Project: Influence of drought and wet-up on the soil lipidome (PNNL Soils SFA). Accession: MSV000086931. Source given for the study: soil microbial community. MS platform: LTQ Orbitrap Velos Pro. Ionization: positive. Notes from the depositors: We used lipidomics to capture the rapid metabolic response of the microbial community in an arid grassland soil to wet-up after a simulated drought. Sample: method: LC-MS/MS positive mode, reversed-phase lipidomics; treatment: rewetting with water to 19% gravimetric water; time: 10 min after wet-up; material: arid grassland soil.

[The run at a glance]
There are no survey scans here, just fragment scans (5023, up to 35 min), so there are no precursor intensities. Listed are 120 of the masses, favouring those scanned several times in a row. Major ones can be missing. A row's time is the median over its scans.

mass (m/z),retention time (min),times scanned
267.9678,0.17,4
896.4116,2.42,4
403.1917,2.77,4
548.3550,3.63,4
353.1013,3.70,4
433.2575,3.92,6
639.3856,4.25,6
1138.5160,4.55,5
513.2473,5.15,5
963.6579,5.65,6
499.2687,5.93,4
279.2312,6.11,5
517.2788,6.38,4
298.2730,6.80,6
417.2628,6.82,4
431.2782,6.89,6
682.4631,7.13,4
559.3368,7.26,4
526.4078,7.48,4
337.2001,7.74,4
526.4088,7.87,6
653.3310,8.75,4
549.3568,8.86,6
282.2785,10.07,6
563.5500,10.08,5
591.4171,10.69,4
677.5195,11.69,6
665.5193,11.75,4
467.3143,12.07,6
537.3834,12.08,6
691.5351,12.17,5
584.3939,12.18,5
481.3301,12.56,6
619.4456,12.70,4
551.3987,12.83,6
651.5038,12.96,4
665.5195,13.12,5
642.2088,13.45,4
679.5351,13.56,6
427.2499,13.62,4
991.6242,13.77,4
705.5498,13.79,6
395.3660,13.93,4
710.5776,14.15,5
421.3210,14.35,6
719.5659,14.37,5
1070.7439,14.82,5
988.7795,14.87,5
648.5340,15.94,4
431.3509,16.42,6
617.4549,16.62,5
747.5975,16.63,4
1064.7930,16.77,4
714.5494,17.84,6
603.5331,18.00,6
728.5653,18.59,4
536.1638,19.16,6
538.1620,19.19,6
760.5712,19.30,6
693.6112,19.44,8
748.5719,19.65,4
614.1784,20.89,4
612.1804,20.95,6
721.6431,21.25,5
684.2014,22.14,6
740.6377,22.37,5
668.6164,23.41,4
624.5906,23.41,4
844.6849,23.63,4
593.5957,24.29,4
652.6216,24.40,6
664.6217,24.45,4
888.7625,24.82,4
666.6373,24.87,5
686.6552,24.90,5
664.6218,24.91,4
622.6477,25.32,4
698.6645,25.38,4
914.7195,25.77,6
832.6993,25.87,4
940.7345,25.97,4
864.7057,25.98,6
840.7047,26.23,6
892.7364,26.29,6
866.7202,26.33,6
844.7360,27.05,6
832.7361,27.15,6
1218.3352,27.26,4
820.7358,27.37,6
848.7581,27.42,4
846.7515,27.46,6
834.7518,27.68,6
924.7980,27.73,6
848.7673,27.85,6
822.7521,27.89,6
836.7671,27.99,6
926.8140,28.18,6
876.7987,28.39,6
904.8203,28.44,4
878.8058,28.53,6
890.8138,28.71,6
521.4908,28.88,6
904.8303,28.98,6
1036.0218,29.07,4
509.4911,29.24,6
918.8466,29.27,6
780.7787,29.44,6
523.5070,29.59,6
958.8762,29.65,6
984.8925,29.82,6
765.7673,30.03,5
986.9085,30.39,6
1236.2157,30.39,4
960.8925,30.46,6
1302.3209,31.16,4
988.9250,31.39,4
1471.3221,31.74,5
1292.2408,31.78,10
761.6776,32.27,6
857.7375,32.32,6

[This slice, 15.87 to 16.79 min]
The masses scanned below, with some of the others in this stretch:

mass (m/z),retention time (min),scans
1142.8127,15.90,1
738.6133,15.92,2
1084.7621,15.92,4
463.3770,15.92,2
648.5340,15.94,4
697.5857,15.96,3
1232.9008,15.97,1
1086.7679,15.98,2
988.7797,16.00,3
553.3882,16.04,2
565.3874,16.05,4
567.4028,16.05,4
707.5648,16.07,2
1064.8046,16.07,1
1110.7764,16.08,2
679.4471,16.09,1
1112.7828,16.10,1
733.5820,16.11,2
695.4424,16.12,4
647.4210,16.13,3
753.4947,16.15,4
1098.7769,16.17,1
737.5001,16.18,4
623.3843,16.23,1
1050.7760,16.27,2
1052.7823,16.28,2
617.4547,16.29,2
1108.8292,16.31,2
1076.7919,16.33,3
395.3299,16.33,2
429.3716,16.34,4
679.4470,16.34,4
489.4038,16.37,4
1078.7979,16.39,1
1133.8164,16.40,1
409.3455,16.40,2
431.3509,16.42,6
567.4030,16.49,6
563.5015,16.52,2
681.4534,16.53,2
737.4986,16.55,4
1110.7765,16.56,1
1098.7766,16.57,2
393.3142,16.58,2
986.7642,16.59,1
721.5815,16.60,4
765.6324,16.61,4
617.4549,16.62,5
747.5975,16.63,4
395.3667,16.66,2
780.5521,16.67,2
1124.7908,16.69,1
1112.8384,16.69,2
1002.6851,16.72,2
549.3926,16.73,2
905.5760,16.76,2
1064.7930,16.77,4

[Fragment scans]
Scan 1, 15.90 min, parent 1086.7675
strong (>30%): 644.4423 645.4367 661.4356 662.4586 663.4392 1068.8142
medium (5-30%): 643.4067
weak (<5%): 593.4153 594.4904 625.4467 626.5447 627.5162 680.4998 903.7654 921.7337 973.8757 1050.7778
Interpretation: Tentative composition C70H104NO8+. Another ion of the same compound would help confirm this.
Annotated peaks: 663.4392 = C45H59O4+; 662.4586 = C38H64NO8+; 643.4067 = C37H57NO8+•

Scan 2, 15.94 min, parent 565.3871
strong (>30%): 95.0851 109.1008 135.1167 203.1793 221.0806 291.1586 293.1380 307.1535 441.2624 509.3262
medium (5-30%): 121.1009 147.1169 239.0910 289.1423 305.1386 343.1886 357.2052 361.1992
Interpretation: C36H53O5+; most likely C36H52O5 as [M+H]+. No structure assigned. Likely class: Prenol lipids.
Annotated peaks: 509.3262 = C32H45O5+ (loss of C4H8); 441.2624 = C27H37O5+; 361.1992 = C21H29O5+; 357.2052 = C22H29O4+; 343.1886 = C21H27O4+; 307.1535 = C17H23O5+; 305.1386 = C17H21O5+; 293.1380 = C16H21O5+; 291.1586 = C17H23O4+; 289.1423 = C17H21O4+; 239.0910 = C12H15O5+; 221.0806 = C12H13O4+; 203.1793 = C15H23+; 147.1169 = C11H15+; 135.1167 = C10H15+; 121.1009 = C9H13+; 109.1008 = C8H13+; 95.0851 = C7H11+
Ranked candidates for C36H52O5 [M+H]+: 11% CCC(C)C(=O)C12C(=O)C3=C(OC(C)(C)C4OC34)C(CC=C(C)C)(CC(CC=C(C)C)C1(C)CCC=C(C)C)C2=O (in silico); 3% C=C(C)C=CCC1(C)C(CC=C(C)C)CC2(CC=C(C)C)C(=O)C3=C(OC(C(C)(C)O)C3)C1(C(=O)C(C)CC)C2=O (in silico); 86% something else

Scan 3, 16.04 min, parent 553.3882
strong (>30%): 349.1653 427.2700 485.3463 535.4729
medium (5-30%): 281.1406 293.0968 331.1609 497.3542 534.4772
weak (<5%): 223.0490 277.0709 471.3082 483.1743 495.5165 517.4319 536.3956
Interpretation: Tentative composition C35H53O5+. A better scan would help confirm this. Some main peaks are unassigned, so the spectrum may be mixed.

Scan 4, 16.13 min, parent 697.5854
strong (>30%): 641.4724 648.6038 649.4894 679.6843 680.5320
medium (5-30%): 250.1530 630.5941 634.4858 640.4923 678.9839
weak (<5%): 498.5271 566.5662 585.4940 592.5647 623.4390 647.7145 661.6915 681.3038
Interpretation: Likely inorganic or metal-containing ion. A better scan would help confirm this.

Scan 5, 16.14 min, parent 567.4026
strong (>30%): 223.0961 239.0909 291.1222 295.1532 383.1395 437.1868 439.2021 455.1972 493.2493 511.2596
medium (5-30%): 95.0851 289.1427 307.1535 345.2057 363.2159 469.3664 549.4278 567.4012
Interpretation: C36H55O5+; most likely C36H54O5 as [M+H]+. No structure assigned. Some main peaks are unassigned, so the spectrum may be mixed.

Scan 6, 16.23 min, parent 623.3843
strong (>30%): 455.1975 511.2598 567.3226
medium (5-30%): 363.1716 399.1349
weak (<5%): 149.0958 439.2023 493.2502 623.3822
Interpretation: Neutral losses: C4H8 to 567.3226. Ranked ion formulas (unconfirmed): C38H56O5P+ 0.34. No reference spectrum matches.

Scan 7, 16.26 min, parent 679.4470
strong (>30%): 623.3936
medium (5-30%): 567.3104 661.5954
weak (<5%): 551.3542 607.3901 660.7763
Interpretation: Tentative composition C42H64O5P+. A better scan would help confirm this. Some main peaks are unassigned, so the spectrum may be mixed.

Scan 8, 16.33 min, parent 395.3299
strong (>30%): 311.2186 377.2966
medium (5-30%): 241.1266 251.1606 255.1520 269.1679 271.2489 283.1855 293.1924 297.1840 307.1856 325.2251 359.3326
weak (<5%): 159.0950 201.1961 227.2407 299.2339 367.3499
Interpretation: Composition C28H43O+; not identified further. A better scan would help confirm this. Some main peaks are unassigned, so the spectrum may be mixed.

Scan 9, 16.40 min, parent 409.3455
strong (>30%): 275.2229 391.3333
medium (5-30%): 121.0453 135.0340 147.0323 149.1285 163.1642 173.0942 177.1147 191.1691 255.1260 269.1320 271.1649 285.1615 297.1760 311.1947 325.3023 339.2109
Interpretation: Composition C29H45O+; not identified further. A better scan would help confirm this. Some main peaks are unassigned, so the spectrum may be mixed.

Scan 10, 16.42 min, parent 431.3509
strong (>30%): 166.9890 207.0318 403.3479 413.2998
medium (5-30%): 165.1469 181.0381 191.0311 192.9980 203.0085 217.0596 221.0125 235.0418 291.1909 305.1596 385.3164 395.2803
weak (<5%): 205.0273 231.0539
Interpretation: Tentative composition C28H47O3+. A better scan would help confirm this. Some main peaks are unassigned, so the spectrum may be mixed.

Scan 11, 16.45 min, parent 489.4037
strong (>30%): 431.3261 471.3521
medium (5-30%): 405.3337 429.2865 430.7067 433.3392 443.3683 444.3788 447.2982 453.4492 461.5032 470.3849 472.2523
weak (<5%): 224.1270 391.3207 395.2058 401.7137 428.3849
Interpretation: Tentative composition C30H53N2O3+. A better scan would help confirm this.

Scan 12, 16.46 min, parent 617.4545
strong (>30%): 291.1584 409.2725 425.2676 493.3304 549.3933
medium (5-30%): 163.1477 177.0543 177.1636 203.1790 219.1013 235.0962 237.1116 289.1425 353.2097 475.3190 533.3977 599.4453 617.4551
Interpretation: Neutral losses: C5H8 to 549.3933. Ranked ion formulas (unconfirmed): C41H61O4+ 0.87. Top candidate: [M+H]+ of C41H60O4. Assuming C41H61O4+: assigned ions: 599.4453 C41H59O3+, 549.3933 C36H53O4+, 533.3977 C36H53O3+, 493.3304 C32H45O4+, 475.3190 C32H43O3+, 425.2676 C27H37O4+, 409.2725 C27H37O3+, 353.2097 C23H29O3+, 291.1584 C17H23O4+, 289.1425 C17H21O4+, 237.1116 C13H17O4+, 235.0962 C13H15O4+, 219.1013 C13H15O3+, 203.1790 C15H23+, 177.1636 C13H21+, 177.0543 C10H9O3+, 163.1477 C12H19+. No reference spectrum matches.

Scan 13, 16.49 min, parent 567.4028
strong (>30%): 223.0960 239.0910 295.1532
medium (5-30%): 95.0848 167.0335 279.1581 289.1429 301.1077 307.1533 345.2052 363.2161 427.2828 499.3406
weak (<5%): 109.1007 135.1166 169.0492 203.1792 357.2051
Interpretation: [M+H]+ of C36H54O5; a weak lead is Furoadhyperforin B, CCC(C)C(=O)C12C(=O)C3=C(OC(C(C)(C)O)C3)C(CC=C(C)C)(CC(CC=C(C)C)C1(C)CCC=C(C)C)C2=O or something close to it. Likely class: Prenol lipids.
Annotated peaks: 499.3406 = C31H47O5+ (loss of C5H8); 427.2828 = C27H39O4+; 363.2161 = C21H31O5+; 345.2052 = C21H29O4+; 307.1533 = C17H23O5+; 301.1077 = C17H17O5+; 295.1532 = C16H23O5+; 289.1429 = C17H21O4+; 279.1581 = C16H23O4+; 239.0910 = C12H15O5+; 223.0960 = C12H15O4+; 167.0335 = C8H7O4+; 109.1007 = C8H13+; 95.0848 = C7H11+

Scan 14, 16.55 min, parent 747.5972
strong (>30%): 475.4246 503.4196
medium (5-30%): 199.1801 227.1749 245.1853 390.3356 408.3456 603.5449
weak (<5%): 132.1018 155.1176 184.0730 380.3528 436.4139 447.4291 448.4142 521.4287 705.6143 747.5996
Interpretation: Ranked ion formulas (unconfirmed): C41H84N2O7P+ 0.39; C43H79N4O6+ 0.10. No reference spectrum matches.

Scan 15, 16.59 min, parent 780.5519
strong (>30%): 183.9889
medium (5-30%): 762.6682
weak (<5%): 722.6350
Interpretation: Tentative composition C44H79NO8P+.

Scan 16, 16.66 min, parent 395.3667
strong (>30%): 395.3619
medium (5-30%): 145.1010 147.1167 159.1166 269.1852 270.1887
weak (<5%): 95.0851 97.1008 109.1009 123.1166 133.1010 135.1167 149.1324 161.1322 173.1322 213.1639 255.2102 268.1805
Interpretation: Fragments with one fitting formula: 173.1322 C13H17+, 161.1322 C12H17+, 159.1166 C12H15+, 149.1324 C11H17+, 147.1167 C11H15+, 145.1010 C11H13+, 135.1167 C10H15+, 133.1010 C10H13+, 123.1166 C9H15+, 109.1009 C8H13+, 97.1008 C7H13+, 95.0851 C7H11+. Formula: undetermined. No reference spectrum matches.

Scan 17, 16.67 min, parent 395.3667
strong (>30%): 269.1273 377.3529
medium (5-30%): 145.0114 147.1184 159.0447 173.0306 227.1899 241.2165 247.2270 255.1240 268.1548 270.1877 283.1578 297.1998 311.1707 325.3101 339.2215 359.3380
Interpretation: Tentative composition C29H47+. A better scan would help confirm this. Some main peaks are unassigned, so the spectrum may be mixed.

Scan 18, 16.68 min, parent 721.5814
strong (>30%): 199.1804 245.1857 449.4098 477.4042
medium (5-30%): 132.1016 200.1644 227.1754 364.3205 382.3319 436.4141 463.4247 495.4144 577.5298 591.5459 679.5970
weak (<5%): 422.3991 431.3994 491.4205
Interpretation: Fragments with one fitting formula: 132.1016 C6H14NO2+. Ranked ion formulas (unconfirmed): C39H82N2O7P+ 0.09. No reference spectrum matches.

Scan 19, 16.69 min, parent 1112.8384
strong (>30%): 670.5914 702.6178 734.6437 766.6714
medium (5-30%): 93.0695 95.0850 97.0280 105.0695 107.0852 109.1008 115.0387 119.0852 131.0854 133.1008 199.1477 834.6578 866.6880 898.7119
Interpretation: Fragments with one fitting formula: 133.1008 C10H13+, 131.0854 C10H11+, 119.0852 C9H11+, 115.0387 C5H7O3+, 109.1008 C8H13+, 107.0852 C8H11+, 105.0695 C8H9+, 97.0280 C5H5O2+, 95.0850 C7H11+, 93.0695 C7H9+. Formula: undetermined. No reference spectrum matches.

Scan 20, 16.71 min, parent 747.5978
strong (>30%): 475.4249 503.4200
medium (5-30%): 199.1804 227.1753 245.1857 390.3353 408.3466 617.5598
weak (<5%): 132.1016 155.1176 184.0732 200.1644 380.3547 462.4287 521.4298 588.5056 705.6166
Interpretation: Ranked ion formulas (unconfirmed): C41H84N2O7P+ 0.66. Top candidate: [M+H]+ of C41H83N2O7P. Assuming C41H84N2O7P+: assigned product ions: 503.4200 C29H60O4P+, 475.4249 C28H60O3P+, 408.3466 C25H46NO3+, 390.3353 C25H44NO2+, 245.1857 C12H25N2O3+, 227.1753 C12H23N2O2+, 199.1804 C11H23N2O+, 132.1016 C6H14NO2+. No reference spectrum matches.

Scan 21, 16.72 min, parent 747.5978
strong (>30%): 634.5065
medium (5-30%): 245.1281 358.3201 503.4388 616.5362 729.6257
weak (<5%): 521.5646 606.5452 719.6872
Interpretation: Ranked ion formulas (unconfirmed): C41H84N2O7P+ 0.39. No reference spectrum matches.

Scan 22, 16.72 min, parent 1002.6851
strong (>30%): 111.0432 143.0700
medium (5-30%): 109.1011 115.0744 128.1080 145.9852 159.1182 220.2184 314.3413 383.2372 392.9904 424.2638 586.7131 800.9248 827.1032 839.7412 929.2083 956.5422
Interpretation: Fragments with one fitting formula: 143.0700 C7H11O3+, 109.1011 C8H13+. Formula: undetermined. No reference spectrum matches.

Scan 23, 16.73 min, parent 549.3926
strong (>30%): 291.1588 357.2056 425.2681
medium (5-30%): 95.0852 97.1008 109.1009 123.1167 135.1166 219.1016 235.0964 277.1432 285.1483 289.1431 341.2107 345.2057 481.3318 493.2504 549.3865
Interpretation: Tentative composition C36H53O4+. Likely class: Prenol lipids.
Annotated peaks: 549.3865 = precursor; 481.3318 = C31H45O4+ (loss of C5H8); 425.2681 = C27H37O4+; 357.2056 = C22H29O4+; 345.2057 = C21H29O4+; 341.2107 = C22H29O3+; 291.1588 = C17H23O4+; 289.1431 = C17H21O4+; 285.1483 = C18H21O3+; 277.1432 = C16H21O4+; 235.0964 = C13H15O4+; 219.1016 = C13H15O3+; 135.1166 = C10H15+; 123.1167 = C9H15+; 109.1009 = C8H13+; 97.1008 = C7H13+; 95.0852 = C7H11+

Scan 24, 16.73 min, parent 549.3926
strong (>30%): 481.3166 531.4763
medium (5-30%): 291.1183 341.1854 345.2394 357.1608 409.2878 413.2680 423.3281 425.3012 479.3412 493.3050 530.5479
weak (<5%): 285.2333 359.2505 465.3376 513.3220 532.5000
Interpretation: Tentative composition C36H53O4+. A better scan would help confirm this. Some main peaks are unassigned, so the spectrum may be mixed.

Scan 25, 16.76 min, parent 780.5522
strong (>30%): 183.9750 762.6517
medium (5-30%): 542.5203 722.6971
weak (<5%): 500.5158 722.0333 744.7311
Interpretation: Tentative composition C44H79NO8P+. A better scan would help confirm this.

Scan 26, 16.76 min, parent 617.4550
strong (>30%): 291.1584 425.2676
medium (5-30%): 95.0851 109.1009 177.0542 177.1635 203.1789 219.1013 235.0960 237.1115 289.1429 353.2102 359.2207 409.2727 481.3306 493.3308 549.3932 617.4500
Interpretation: Neutral losses: C5H8 to 549.3932. Ranked ion formulas (unconfirmed): C41H61O4+ 0.87. Top candidate: [M+H]+ of C41H60O4. Assuming C41H61O4+: peaks explained: 549.3932 C36H53O4+, 493.3308 C32H45O4+, 481.3306 C31H45O4+, 425.2676 C27H37O4+, 409.2727 C27H37O3+, 359.2207 C22H31O4+, 353.2102 C23H29O3+, 291.1584 C17H23O4+, 289.1429 C17H21O4+, 237.1115 C13H17O4+, 235.0960 C13H15O4+, 219.1013 C13H15O3+, 203.1789 C15H23+, 177.1635 C13H21+, 177.0542 C10H9O3+, 109.1009 C8H13+, 95.0851 C7H11+. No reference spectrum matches.

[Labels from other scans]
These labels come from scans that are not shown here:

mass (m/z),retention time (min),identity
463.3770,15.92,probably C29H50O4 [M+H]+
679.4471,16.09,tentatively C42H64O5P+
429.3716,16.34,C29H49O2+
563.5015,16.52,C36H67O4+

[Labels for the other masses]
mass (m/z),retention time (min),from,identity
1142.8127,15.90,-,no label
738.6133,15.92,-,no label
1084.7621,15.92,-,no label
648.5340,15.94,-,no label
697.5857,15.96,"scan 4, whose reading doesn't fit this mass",no label
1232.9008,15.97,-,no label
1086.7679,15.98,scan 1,tentatively C70H104NO8+
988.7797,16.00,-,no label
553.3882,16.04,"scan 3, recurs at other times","tentatively C35H53O5+ (the spectrum may be mixed) (perhaps background, or a peak's tail)"
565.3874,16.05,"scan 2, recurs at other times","probably C36H52O5 [M+H]+ (perhaps background, or a peak's tail)"
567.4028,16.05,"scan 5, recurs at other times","probably C36H54O5 [M+H]+ (the spectrum may be mixed) (perhaps background, or a peak's tail)"
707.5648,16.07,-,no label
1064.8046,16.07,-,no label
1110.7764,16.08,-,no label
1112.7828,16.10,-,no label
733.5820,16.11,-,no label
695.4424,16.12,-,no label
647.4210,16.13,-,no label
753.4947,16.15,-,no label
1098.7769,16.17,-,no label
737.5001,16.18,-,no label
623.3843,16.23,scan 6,no label
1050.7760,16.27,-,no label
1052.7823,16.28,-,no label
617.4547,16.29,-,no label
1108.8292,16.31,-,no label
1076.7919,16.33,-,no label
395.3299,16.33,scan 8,probably C28H43O+ (the spectrum may be mixed)
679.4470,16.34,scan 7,tentatively C42H64O5P+ (the spectrum may be mixed)
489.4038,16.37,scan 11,tentatively C30H53N2O3+
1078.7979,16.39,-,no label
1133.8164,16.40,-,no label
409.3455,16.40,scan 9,probably C29H45O+ (the spectrum may be mixed)
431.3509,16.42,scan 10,tentatively C28H47O3+ (the spectrum may be mixed)
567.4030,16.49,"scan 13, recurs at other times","tentatively Furoadhyperforin B or an isomer, C36H54O5 [M+H]+ (perhaps background, or a peak's tail)"
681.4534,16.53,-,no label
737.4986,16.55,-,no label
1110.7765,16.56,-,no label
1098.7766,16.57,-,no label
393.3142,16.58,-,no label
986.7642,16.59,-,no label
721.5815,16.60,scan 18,no label
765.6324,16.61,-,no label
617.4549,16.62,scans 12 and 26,no label
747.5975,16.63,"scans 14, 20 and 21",no label
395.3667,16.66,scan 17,tentatively C29H47+ (the spectrum may be mixed)
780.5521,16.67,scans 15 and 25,tentatively C44H79NO8P+
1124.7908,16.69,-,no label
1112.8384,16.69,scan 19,no label
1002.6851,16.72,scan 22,no label
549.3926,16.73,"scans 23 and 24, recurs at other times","tentatively C36H53O4+ (perhaps background, or a peak's tail)"
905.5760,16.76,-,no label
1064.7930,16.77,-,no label